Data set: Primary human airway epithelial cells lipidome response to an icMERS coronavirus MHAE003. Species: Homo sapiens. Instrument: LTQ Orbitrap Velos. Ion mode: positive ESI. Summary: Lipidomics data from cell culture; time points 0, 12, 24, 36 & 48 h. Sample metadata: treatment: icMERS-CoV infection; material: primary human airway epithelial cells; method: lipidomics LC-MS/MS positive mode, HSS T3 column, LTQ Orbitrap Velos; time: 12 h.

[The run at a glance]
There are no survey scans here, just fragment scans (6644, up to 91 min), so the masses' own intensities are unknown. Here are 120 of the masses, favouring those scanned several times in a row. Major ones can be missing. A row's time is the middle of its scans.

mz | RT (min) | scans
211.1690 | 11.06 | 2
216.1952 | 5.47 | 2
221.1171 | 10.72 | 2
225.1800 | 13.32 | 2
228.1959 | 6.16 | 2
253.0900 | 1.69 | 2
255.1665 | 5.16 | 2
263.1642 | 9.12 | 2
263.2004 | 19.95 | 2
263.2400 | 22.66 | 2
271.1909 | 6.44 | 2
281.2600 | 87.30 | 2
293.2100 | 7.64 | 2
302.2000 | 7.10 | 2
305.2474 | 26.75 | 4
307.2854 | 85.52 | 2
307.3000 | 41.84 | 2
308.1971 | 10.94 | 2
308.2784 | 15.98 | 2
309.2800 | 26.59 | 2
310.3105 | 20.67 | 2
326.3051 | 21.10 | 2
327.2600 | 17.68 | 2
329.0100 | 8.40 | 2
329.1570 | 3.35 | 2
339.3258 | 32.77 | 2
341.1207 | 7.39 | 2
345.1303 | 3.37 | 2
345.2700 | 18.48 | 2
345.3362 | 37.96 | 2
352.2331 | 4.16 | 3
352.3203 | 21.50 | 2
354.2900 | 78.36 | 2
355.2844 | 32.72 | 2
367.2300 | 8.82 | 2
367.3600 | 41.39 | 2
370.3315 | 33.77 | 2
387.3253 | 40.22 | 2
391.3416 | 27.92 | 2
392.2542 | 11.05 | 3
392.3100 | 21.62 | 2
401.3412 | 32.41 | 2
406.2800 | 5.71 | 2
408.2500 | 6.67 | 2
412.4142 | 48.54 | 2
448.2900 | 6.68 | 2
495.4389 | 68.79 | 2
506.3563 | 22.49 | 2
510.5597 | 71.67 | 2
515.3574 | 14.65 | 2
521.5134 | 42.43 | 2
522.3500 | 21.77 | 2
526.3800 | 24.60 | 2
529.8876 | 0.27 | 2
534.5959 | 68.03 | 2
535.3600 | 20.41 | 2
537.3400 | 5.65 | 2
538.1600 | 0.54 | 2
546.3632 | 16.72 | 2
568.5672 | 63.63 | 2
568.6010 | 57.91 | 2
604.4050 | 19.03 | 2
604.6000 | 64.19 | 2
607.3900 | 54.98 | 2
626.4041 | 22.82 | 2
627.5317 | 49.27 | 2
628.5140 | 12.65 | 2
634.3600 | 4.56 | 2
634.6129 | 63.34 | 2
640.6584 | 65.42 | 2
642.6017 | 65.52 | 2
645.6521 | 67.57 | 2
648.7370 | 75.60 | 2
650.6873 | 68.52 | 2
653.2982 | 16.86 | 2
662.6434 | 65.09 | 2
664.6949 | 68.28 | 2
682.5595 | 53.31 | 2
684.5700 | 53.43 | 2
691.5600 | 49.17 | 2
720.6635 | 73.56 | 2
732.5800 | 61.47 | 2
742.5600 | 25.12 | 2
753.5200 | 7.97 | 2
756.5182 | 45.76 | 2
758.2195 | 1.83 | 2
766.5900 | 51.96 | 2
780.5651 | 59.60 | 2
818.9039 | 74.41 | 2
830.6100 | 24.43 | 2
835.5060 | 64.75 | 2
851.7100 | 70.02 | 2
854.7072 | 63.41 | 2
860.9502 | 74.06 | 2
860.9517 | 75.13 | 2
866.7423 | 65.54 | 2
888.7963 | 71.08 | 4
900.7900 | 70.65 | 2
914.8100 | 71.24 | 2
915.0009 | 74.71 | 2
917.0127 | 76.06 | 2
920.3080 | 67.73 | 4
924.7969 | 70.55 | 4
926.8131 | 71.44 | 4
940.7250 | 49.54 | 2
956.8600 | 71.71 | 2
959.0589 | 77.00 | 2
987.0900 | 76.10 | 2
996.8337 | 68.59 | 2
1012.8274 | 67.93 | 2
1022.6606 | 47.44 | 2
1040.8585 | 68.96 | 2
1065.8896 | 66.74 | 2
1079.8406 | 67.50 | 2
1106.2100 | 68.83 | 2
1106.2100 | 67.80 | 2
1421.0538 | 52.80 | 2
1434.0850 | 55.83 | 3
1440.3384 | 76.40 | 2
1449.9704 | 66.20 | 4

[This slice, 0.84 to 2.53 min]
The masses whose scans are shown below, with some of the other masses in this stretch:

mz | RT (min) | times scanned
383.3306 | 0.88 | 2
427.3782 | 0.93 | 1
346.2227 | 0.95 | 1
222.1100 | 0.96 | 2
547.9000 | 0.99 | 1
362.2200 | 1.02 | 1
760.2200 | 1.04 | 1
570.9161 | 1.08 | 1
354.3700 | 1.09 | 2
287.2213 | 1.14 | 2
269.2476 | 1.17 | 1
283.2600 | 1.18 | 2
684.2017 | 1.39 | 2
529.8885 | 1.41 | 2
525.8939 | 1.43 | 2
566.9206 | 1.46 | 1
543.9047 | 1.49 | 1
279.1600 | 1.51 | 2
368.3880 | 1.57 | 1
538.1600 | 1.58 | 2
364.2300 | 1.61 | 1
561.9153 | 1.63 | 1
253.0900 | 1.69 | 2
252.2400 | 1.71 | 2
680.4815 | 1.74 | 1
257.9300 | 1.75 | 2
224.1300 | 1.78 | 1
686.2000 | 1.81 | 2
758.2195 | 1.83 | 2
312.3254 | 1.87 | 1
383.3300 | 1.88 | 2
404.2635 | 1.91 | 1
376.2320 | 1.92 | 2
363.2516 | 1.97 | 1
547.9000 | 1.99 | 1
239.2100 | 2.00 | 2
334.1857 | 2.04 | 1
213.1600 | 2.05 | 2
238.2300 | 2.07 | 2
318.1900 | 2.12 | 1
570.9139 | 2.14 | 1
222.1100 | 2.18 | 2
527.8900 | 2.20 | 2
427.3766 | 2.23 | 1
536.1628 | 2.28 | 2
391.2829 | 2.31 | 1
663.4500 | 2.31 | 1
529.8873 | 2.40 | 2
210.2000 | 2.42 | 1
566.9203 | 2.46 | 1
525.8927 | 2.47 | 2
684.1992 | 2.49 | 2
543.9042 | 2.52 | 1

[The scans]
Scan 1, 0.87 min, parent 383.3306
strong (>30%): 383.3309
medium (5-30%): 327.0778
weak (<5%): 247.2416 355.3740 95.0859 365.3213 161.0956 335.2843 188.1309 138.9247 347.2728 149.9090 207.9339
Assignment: Best ion formula, uncertain: C27H43O+. This scan alone may not settle the call.

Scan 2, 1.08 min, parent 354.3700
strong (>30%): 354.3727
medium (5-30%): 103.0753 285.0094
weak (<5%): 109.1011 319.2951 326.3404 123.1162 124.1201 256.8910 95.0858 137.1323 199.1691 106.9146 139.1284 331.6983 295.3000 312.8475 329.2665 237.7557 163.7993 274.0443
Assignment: Reads as siloxane background ion. Estimated probability 0.95.

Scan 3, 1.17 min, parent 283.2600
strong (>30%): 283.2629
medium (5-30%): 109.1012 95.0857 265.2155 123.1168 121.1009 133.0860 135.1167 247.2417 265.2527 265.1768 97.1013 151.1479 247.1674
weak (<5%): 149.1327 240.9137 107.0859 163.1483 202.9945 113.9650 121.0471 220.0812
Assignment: Formula: undetermined. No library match.

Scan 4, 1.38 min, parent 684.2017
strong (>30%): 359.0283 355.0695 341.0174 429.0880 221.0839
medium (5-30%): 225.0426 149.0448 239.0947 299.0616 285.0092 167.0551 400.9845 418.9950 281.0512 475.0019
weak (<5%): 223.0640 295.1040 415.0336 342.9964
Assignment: Reads as siloxane background ion. Estimated probability 0.95.

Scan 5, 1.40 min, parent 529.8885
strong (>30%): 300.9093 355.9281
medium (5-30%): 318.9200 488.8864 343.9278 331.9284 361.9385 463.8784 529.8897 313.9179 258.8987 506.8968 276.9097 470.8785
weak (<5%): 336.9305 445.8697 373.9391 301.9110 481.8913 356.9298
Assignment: Reads as inorganic or metal-containing ion. Estimated probability 0.80.

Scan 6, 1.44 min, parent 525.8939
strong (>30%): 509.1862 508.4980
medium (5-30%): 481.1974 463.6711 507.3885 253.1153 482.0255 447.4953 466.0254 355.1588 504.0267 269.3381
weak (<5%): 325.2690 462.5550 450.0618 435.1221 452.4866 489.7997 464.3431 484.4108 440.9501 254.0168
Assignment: Reads as inorganic or metal-containing ion. This scan alone may not settle the call. Estimated probability 0.78.

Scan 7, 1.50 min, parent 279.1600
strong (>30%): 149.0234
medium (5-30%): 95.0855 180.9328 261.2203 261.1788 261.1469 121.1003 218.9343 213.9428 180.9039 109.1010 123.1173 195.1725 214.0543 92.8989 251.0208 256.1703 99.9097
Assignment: C16H23O4+; most likely C16H22O4 as [M+H]+. No structure assigned. This scan alone may not settle the call. Estimated probability 0.80.
Fragment ions:
- 261.1469 C16H21O3+ (loss of H2O)
- 149.0234 C8H5O3+ (loss of C8H18O)
- 123.1173 C9H15+ (loss of C7H8O4)
- 121.1003 C9H13+ (loss of C7H10O4)
- 109.1010 C8H13+ (loss of C8H10O4)
- 95.0855 C7H11+ (loss of C9H12O4)

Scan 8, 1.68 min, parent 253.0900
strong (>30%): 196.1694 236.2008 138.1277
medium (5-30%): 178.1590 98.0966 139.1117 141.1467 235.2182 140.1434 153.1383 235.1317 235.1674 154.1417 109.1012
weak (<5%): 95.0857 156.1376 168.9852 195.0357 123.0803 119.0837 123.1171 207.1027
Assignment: Small ions: 109.1012 C8H13+. Formula: undetermined. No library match.

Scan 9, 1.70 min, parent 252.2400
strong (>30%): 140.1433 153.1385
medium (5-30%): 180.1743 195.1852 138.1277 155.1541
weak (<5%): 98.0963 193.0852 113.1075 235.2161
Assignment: C15H30N3+; most likely C15H29N3 as [M+H]+. No structure assigned. Estimated probability 0.76.
Fragment ions:
- 195.1852 C12H23N2+ (loss of C3H7N)
- 180.1743 C12H22N+ (loss of C3H8N2)
- 155.1541 C9H19N2+ (loss of C6H11N)
- 153.1385 C9H17N2+ (loss of C6H13N)
- 140.1433 C9H18N+ (loss of C6H12N2)
- 138.1277 C9H16N+ (loss of C6H14N2)
- 98.0963 C6H12N+ (loss of C9H18N2)

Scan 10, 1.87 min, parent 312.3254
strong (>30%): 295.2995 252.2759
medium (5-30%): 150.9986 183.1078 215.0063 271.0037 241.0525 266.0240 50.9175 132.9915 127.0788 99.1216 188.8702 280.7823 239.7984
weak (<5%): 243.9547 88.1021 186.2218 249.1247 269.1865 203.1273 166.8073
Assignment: Best ion formula, uncertain: C20H42NO+. Much of the strong signal is not assigned to this ion.

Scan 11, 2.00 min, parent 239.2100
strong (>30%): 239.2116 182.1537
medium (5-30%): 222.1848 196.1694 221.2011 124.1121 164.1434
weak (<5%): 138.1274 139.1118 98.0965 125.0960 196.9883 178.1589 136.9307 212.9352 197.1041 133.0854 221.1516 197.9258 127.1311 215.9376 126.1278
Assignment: Ion formula C14H27N2O+; adduct and structure open. Estimated probability 0.95.
Fragment ions:
- 239.2116 C14H27N2O+ (precursor)
- 222.1848 C14H24NO+ (loss of NH3)
- 221.2011 C14H25N2+ (loss of H2O)
- 196.1694 C12H22NO+ (loss of C2H5N)
- 182.1537 C11H20NO+ (loss of C3H7N)
- 178.1589 C12H20N+ (loss of C2H7NO)
- 164.1434 C11H18N+ (loss of C3H9NO)
- 139.1118 C9H15O+ (loss of C5H12N2)
- 138.1274 C9H16N+ (loss of C5H11NO)
- 126.1278 C8H16N+ (loss of C6H11NO)
- 125.0960 C8H13O+ (loss of C6H14N2)
- 124.1121 C8H14N+ (loss of C6H13NO)
- 98.0965 C6H12N+ (loss of C8H15NO)

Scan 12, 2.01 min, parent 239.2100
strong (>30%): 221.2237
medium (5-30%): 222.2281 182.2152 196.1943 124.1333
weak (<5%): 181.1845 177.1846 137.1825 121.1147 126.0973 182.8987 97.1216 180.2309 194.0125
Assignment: Ion formula C14H27N2O+; adduct and structure open. This scan alone may not settle the call. Much of the strong signal is not assigned to this ion.

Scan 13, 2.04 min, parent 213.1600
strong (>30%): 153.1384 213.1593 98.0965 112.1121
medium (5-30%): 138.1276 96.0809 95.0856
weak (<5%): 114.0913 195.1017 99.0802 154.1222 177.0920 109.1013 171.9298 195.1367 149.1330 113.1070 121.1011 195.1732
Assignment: C11H21N2O2+; most likely C11H20N2O2 as [M+H]+. No structure assigned. Estimated probability 0.89.
Fragment ions:
- 213.1593 C11H21N2O2+ (precursor)
- 153.1384 C9H17N2+ (loss of C2H4O2)
- 138.1276 C9H16N+ (loss of C2H5NO2)
- 112.1121 C7H14N+ (loss of C4H7NO2)
- 98.0965 C6H12N+ (loss of C5H9NO2)
- 96.0809 C6H10N+ (loss of C5H11NO2)
- 95.0856 C7H11+ (loss of C4H10N2O2)

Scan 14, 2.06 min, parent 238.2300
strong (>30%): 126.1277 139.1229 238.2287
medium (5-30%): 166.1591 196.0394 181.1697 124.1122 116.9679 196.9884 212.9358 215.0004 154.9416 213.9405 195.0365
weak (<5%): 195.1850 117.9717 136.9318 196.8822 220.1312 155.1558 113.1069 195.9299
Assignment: Formula: undetermined. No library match.

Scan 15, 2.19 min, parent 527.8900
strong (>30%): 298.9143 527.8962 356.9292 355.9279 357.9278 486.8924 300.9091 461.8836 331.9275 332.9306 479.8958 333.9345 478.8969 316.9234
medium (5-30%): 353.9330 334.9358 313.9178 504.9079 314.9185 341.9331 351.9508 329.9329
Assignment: Reads as inorganic or metal-containing ion. Estimated probability 0.80.

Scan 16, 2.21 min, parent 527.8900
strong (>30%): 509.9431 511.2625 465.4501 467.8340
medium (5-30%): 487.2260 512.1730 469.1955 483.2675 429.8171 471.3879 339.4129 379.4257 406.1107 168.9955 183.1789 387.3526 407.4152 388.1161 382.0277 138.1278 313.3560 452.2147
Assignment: Reads as inorganic or metal-containing ion. This scan alone may not settle the call. Estimated probability 0.78.

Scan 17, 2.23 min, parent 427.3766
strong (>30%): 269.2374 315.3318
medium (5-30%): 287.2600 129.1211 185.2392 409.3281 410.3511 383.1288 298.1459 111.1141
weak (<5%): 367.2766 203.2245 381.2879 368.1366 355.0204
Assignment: Best ion formula, uncertain: C26H51O4+. This scan alone may not settle the call. Much of the strong signal is not assigned to this ion.

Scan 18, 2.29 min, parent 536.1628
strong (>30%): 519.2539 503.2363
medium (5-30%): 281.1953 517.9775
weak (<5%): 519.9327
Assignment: Reads as siloxane background ion. This scan alone may not settle the call. Estimated probability 0.93.

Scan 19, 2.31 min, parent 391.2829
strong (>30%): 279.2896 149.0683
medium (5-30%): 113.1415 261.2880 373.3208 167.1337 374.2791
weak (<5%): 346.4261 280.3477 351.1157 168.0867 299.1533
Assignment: Best ion formula, uncertain: C24H39O4+. This scan alone may not settle the call. Much of the strong signal is not assigned to this ion.

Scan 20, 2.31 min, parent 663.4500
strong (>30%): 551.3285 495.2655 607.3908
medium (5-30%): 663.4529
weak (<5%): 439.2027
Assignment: [M+H]+ of C42H63O4P, probably Tris(2,4-di-tert-butylphenyl)phosphate, CC(C)(C)c1ccc(OP(=O)(Oc2ccc(C(C)(C)C)cc2C(C)(C)C)Oc2ccc(C(C)(C)C)cc2C(C)(C)C)c(C(C)(C)C)c1. Estimated probability 0.80. Likely class: Organic phosphoric acids and derivatives.
Fragment ions:
- 663.4529 C42H64O4P+ (precursor)
- 607.3908 C38H56O4P+ (loss of C4H8)
- 551.3285 C34H48O4P+ (loss of C8H16)
- 495.2655 C30H40O4P+ (loss of C12H24)
- 439.2027 C26H32O4P+
Structure candidates for C42H63O4P [M+H]+, most likely first:
- Tris(2,4-di-tert-butylphenyl)phosphate, CC(C)(C)c1ccc(OP(=O)(Oc2ccc(C(C)(C)C)cc2C(C)(C)C)Oc2ccc(C(C)(C)C)cc2C(C)(C)C)c(C(C)(C)C)c1: 0.80
- tris(3,5-ditert-butylphenyl) phosphate, CC(C)(C)c1cc(OP(=O)(Oc2cc(C(C)(C)C)cc(C(C)(C)C)c2)Oc2cc(C(C)(C)C)cc(C(C)(C)C)c2)cc(C(C)(C)C)c1: 0.04
- none of these: 0.16

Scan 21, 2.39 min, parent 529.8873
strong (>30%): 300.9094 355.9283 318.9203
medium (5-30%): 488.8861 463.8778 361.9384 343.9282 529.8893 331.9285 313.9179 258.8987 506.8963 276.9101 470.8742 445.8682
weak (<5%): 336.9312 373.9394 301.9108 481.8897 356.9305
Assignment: Reads as inorganic or metal-containing ion. Estimated probability 0.80.

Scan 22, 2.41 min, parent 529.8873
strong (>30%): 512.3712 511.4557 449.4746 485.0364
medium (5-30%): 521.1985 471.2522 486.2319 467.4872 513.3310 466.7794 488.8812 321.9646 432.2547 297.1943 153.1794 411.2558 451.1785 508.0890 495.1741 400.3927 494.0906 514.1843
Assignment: Reads as inorganic or metal-containing ion. This scan alone may not settle the call. Estimated probability 0.77.

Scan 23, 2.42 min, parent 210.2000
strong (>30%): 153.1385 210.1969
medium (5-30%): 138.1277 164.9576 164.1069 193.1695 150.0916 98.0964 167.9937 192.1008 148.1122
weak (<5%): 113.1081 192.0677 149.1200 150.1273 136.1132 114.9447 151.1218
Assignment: Formula: undetermined. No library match.

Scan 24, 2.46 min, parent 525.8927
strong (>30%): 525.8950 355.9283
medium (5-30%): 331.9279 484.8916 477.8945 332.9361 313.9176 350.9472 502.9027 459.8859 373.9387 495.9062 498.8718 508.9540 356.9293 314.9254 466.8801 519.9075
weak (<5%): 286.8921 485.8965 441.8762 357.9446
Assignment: Reads as inorganic or metal-containing ion. Estimated probability 0.80.

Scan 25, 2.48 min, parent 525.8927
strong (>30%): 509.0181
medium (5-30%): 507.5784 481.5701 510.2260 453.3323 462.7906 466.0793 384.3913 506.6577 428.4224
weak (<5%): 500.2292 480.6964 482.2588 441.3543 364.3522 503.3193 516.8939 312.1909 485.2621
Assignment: Reads as inorganic or metal-containing ion. This scan alone may not settle the call. Estimated probability 0.78.

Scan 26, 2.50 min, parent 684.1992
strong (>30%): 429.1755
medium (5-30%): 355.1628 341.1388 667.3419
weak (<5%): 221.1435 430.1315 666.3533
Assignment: Reads as siloxane background ion. This scan alone may not settle the call. Estimated probability 0.93.

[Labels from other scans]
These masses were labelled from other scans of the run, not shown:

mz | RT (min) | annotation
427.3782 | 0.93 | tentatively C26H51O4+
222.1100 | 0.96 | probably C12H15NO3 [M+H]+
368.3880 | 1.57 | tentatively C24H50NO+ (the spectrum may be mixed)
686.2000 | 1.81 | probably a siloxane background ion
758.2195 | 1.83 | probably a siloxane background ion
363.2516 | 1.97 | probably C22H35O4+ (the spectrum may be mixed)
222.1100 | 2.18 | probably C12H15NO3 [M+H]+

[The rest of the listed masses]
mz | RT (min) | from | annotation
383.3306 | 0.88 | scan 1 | tentatively C27H43O+
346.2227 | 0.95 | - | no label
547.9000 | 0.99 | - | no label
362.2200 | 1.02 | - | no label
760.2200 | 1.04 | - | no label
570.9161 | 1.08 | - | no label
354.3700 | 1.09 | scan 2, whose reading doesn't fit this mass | no label
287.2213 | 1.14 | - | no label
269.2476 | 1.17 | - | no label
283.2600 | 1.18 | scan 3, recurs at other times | no label (perhaps background, or a peak's tail)
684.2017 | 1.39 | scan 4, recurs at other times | probably a siloxane background ion (perhaps background, or a peak's tail)
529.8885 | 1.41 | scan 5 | probably an inorganic or metal-containing ion
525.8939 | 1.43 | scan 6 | probably an inorganic or metal-containing ion
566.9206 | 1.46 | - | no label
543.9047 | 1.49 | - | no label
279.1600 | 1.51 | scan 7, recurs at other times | probably C16H22O4 [M+H]+ (perhaps background, or a peak's tail)
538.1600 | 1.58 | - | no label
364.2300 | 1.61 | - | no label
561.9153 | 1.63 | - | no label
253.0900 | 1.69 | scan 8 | no label
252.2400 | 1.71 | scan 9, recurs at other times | probably C15H29N3 [M+H]+ (perhaps background, or a peak's tail)
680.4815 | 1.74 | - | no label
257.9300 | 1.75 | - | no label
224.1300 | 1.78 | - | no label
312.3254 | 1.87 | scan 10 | tentatively C20H42NO+ (the spectrum may be mixed)
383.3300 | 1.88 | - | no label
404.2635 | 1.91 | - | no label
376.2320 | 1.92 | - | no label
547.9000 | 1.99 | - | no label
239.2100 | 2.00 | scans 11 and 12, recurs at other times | C14H27N2O+ (perhaps background, or a peak's tail)
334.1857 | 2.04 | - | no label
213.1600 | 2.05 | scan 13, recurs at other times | probably C11H20N2O2 [M+H]+ (perhaps background, or a peak's tail)
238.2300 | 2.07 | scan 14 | no label
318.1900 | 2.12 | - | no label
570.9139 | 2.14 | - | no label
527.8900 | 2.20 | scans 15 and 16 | probably an inorganic or metal-containing ion
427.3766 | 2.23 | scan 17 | tentatively C26H51O4+ (the spectrum may be mixed)
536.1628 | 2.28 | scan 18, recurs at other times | probably a siloxane background ion (perhaps background, or a peak's tail)
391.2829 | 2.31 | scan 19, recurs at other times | tentatively C24H39O4+ (the spectrum may be mixed) (perhaps background, or a peak's tail)
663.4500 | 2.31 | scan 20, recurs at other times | likely Tris(2,4-di-tert-butylphenyl)phosphate, C42H63O4P [M+H]+, usually a lab contaminant (perhaps background, or a peak's tail)
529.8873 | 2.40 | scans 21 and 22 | probably an inorganic or metal-containing ion
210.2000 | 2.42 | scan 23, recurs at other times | no label (perhaps background, or a peak's tail)
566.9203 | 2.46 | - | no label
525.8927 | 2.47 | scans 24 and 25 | probably an inorganic or metal-containing ion
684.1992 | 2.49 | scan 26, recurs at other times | probably a siloxane background ion (perhaps background, or a peak's tail)
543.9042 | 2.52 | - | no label